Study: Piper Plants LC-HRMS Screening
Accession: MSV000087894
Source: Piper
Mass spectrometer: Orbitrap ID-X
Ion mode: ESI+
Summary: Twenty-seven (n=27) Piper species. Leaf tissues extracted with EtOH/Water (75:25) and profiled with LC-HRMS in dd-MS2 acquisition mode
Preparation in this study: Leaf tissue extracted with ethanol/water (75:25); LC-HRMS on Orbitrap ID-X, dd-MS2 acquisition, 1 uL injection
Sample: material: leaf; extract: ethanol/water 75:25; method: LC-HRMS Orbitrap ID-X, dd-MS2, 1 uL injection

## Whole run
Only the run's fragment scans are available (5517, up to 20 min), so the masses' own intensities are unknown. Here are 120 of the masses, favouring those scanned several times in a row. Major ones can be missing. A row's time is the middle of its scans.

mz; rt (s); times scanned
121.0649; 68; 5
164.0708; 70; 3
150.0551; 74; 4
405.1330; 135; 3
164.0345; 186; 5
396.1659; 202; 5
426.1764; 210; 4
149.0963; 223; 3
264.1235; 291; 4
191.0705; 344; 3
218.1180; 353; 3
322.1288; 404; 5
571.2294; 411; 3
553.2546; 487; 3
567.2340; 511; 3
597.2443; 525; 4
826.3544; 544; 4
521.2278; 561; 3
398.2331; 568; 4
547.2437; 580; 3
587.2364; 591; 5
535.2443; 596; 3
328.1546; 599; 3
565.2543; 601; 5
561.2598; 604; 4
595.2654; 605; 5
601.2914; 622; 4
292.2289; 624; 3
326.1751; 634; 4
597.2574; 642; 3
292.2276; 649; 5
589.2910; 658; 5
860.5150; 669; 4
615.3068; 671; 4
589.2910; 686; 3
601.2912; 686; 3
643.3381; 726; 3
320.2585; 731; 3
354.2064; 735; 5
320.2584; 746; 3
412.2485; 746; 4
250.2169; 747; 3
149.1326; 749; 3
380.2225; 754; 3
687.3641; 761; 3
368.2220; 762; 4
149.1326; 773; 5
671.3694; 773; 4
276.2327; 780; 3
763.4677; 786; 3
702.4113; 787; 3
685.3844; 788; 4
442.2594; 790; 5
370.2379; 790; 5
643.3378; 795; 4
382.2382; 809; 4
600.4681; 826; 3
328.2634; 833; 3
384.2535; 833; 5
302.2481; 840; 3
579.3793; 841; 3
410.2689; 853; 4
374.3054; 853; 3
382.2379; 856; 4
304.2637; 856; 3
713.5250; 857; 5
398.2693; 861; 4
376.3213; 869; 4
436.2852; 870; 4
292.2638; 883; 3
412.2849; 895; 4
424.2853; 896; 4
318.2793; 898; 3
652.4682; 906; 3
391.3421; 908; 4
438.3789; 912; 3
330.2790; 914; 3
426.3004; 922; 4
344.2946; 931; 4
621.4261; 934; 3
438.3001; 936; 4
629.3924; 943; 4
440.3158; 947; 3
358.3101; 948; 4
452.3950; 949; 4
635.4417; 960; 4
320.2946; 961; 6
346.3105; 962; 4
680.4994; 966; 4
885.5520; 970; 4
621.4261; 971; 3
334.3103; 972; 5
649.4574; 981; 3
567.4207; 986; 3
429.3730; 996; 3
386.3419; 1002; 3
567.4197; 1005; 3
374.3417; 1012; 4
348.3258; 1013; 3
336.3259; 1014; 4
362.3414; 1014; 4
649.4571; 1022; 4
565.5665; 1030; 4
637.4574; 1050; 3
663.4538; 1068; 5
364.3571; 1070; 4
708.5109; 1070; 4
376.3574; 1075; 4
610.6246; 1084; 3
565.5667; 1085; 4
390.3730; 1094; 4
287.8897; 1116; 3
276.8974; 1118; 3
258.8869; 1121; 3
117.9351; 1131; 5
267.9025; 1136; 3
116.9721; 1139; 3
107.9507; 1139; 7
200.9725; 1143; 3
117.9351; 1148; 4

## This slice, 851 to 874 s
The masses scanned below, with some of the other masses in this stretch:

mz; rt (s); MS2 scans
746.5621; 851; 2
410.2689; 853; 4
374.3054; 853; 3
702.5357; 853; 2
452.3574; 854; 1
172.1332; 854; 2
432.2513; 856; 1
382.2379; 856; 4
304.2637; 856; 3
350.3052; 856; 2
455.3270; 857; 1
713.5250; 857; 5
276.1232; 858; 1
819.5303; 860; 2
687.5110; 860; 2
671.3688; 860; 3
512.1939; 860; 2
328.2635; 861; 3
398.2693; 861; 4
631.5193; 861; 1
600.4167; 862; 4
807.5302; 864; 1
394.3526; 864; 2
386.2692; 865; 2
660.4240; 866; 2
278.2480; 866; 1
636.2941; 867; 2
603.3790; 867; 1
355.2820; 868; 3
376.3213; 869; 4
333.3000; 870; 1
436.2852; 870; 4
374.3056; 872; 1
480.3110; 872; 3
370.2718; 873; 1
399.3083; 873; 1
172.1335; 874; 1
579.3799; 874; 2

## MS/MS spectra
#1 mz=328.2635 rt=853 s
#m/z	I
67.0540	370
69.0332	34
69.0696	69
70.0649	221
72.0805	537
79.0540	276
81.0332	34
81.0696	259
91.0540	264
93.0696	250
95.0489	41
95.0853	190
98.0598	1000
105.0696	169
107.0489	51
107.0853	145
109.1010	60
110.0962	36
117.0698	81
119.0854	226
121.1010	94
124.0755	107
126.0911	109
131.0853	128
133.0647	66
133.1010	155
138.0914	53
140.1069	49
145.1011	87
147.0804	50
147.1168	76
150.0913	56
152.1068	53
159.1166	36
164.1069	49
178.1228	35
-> Assigned product ions: 98.0598 C5H8NO+, 91.0540 C7H7+, 81.0696 C6H9+, 79.0540 C6H7+, 72.0805 C4H10N+, 67.0540 C5H7+. Tentative composition C22H34NO+.

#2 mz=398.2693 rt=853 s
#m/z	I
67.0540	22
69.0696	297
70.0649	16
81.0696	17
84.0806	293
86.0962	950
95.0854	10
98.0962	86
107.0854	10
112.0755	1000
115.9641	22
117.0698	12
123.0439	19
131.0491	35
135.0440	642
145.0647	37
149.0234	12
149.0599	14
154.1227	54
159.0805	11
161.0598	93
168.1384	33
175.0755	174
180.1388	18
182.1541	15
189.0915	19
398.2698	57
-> Assigned product ions: 175.0755 C11H11O2+, 135.0440 C8H7O2+, 112.0755 C6H10NO+, 86.0962 C5H12N+, 84.0806 C5H10N+, 69.0696 C5H9+. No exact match. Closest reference: Piperolein B, O=C(CCCCCCC=Cc1ccc2c(c1)OCO2)N1CCCCC1 ([M+H]+ 344.2220), shifted by +54.0470 (+C4H6). Formula C25H35NO3, [M+H]+. The scaffold is a hypothesis.

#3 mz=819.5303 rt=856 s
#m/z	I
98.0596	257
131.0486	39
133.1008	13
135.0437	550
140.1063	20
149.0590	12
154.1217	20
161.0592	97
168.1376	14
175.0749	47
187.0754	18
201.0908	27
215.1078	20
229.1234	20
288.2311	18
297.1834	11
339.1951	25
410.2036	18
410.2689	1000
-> Ion C52H71N2O6+, likely [2M+H]+ of C26H35NO3; structure open. Another ion of the same compound would help confirm this.

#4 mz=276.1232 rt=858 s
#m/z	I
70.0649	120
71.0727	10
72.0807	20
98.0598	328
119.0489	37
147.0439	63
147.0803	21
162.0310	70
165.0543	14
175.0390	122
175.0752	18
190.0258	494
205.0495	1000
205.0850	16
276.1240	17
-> Peaks explained: 205.0495 C11H9O4+, 175.0390 C10H7O3+, 98.0598 C5H8NO+. The ion is C15H18NO4+.

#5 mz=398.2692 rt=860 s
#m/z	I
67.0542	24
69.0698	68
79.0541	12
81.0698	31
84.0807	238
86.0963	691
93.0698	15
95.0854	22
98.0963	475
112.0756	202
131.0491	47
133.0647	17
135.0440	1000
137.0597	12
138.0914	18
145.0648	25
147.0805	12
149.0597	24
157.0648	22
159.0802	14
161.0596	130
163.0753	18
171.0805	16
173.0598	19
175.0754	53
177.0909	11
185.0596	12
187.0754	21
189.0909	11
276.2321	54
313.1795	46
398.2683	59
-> Fragments: 135.0440 C8H7O2+, 98.0963 C6H12N+, 86.0963 C5H12N+, 84.0807 C5H10N+. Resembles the [M+H]+ spectrum of Piperolein B (O=C(CCCCCCC=Cc1ccc2c(c1)OCO2)N1CCCCC1, m/z 344.2220); the precursor differs by +C4H6. Likely C25H35NO3, observed as [M+H]+. Treat the relationship as a lead only.

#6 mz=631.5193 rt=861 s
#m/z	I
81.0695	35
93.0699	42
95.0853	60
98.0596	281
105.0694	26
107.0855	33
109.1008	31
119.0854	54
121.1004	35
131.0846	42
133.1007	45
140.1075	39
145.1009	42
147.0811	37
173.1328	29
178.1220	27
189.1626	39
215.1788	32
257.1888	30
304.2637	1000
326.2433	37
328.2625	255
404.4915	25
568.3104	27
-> Tentatively the lipid FA 16:4 amide of piperidine (C21H33NO, [2M+H]+). Another ion of the same compound would help confirm this.

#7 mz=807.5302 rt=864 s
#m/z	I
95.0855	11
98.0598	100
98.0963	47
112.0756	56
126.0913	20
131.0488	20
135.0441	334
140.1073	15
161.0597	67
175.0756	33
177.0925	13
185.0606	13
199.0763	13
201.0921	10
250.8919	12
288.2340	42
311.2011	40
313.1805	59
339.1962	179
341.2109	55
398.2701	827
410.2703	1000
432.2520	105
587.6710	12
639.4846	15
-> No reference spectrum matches. No confident formula. Fragments with one fitting formula: 112.0756 C6H10NO+, 98.0598 C5H8NO+.

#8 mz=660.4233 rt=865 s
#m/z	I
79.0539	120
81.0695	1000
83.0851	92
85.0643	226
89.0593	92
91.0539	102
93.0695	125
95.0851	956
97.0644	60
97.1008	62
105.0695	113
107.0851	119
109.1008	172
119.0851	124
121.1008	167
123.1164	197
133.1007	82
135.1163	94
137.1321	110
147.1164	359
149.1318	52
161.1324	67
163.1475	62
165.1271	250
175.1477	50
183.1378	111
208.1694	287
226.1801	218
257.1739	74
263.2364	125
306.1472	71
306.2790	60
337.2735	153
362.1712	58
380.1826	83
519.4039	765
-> Peaks explained: 519.4039 C32H55O5+, 147.1164 C11H15+, 95.0851 C7H11+, 81.0695 C6H9+. Tentative composition C34H63NO9P+.

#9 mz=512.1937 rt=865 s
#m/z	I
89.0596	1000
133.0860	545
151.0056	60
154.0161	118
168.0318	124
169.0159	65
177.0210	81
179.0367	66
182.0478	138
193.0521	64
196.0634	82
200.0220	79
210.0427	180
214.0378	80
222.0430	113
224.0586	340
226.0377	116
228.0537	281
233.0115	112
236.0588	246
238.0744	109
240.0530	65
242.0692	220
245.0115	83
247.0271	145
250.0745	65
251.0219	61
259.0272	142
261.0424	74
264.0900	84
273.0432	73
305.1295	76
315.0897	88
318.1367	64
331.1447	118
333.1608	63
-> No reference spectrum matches. Tentative formulas, best first: C24H34NO9S+ 0.14. Fragments with one fitting formula: 133.0860 C6H13O3+, 89.0596 C4H9O2+.

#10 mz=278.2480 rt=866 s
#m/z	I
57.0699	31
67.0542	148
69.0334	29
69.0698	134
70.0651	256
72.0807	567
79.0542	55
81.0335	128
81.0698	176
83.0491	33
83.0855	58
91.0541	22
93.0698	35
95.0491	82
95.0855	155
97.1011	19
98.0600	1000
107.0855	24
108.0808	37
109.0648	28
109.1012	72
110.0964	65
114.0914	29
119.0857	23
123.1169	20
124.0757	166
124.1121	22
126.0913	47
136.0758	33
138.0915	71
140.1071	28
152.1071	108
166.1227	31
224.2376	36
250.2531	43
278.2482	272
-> Assigned product ions: 98.0600 C5H8NO+, 81.0698 C6H9+, 72.0807 C4H10N+, 70.0651 C4H8N+. Probably FA 14:2 amide of pyrrolidine, C18H31NO, as [M+H]+.

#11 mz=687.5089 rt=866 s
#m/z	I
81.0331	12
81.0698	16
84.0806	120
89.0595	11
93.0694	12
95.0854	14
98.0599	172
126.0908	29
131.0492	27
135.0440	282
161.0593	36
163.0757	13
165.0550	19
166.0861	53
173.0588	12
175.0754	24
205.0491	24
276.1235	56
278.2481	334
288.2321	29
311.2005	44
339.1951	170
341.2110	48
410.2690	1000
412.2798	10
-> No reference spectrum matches. Tentative formulas, best first: C37H72N2O7P+ 0.15. Fragments with one fitting formula: 98.0599 C5H8NO+, 84.0806 C5H10N+.

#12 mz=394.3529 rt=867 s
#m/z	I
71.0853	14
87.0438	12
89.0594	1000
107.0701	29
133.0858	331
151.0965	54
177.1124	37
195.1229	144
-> Ion C21H48NO5+, likely [M+NH4]+ of C21H44O5; structure open. Class: Organooxygen compounds.
Possible structures for C21H44O5 [M+NH4]+ (probability): 13% 2-[2-[2-(2-tridecoxyethoxy)ethoxy]ethoxy]ethanol, CCCCCCCCCCCCCOCCOCCOCCOCCO; 6% 2-[2-[2-(2-tridecan-7-yloxyethoxy)ethoxy]ethoxy]ethanol, CCCCCCC(CCCCCC)OCCOCCOCCOCCO; 4% CCCCCCCCCCCC(C)OCCOCCOCCOCCO (in silico); 77% other

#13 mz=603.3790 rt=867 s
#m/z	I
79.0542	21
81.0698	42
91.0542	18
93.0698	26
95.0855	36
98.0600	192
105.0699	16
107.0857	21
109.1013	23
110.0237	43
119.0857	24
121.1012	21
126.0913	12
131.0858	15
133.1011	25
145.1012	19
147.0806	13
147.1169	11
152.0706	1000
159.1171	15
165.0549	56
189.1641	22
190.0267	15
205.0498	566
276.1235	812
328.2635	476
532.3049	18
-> Fragment formulas: 276.1235 C15H18NO4+, 152.0706 C8H10NO2+. The ion is C37H51N2O5+.

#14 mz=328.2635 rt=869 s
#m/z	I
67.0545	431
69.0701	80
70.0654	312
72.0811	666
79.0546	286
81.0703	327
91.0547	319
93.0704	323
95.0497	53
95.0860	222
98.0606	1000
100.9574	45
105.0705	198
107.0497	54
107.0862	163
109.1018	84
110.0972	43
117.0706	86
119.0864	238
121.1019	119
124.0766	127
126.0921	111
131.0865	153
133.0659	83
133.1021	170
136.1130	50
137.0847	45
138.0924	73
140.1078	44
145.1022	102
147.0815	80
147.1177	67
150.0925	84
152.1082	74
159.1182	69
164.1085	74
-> Peaks explained: 98.0606 C5H8NO+, 81.0703 C6H9+, 72.0811 C4H10N+, 67.0545 C5H7+. Tentatively the lipid FA 18:5 amide of pyrrolidine (C22H33NO, [M+H]+).

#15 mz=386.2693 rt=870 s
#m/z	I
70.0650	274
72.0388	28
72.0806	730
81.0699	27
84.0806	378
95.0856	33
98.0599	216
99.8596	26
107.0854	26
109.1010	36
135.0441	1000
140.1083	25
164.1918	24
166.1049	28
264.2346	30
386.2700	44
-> Peaks explained: 135.0441 C8H7O2+, 84.0806 C5H10N+, 72.0806 C4H10N+, 70.0650 C4H8N+. Tentatively O=C(CCCCCCCCCCC=Cc1ccc2c(c1)OCO2)N1CCCC1 or a related isomer (C24H35NO3, [M+H]+).
Possible structures for C24H35NO3 [M+H]+ (probability): 43% O=C(CCCCCCCCCCC=Cc1ccc2c(c1)OCO2)N1CCCC1; 57% other

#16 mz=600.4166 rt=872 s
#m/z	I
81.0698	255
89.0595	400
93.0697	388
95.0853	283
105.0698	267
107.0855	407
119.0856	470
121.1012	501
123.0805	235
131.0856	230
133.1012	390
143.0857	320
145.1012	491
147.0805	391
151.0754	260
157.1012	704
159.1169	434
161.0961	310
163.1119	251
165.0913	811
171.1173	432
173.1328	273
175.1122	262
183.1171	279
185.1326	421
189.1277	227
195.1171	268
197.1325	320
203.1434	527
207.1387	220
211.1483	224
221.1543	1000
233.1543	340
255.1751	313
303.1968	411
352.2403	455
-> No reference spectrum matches. No confident formula. Fragments with one fitting formula: 165.0913 C10H13O2+, 157.1012 C12H13+, 145.1012 C11H13+, 121.1012 C9H13+, 119.0856 C9H11+.

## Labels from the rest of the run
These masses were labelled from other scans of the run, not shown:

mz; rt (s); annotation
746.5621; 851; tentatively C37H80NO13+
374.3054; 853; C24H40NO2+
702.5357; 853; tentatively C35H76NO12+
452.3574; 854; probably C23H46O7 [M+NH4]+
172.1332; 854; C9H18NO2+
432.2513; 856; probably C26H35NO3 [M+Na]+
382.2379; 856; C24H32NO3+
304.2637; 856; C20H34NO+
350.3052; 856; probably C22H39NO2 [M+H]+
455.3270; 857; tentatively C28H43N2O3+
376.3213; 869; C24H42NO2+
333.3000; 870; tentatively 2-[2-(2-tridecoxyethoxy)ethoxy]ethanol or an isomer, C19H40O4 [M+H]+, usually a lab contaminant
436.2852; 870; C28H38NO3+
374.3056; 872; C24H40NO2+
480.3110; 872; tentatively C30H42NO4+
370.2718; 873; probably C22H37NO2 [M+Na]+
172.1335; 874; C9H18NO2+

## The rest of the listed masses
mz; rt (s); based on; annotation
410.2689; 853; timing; probably [M+H]+ of the molecule that gives 432.2513 (C26H35NO3)
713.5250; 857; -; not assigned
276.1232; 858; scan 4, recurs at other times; C15H18NO4+ (perhaps background, or a peak's tail)
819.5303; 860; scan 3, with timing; probably [2M+H]+ of the molecule that gives 432.2513 (C26H35NO3)
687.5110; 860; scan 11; not assigned
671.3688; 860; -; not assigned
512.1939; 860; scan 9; not assigned
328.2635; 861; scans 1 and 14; tentatively FA 18:5 amide of pyrrolidine, C22H33NO [M+H]+
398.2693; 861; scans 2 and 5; probably C25H35NO3 [M+H]+
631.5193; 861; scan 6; tentatively FA 16:4 amide of piperidine, C21H33NO [2M+H]+
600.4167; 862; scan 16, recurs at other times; not assigned (perhaps background, or a peak's tail)
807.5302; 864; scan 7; not assigned
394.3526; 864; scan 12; probably C21H44O5 [M+NH4]+
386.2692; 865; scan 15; tentatively O=C(CCCCCCCCCCC=Cc1ccc2c(c1)OCO2)N1CCCC1 or an isomer, C24H35NO3 [M+H]+
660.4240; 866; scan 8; tentatively C34H63NO9P+
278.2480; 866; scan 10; likely FA 14:2 amide of pyrrolidine, C18H31NO [M+H]+
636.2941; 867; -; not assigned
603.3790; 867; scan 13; C37H51N2O5+
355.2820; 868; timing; probably [M+Na]+ of the molecule that gives 333.3000 (tentatively 2-[2-(2-tridecoxyethoxy)ethoxy]ethanol or an isomer), usually a lab contaminant
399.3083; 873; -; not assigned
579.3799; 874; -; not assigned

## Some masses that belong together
- At 856 s, 3 masses probably come from one molecule, C26H35NO3: 432.2513 [M+Na]+, 410.2689 [M+H]+ and 819.5303 [2M+H]+.
- At 870 s, 2 masses probably come from one molecule, tentatively 2-[2-(2-tridecoxyethoxy)ethoxy]ethanol or an isomer (C19H40O4), usually a lab contaminant: 333.3000 [M+H]+ and 355.2820 [M+Na]+.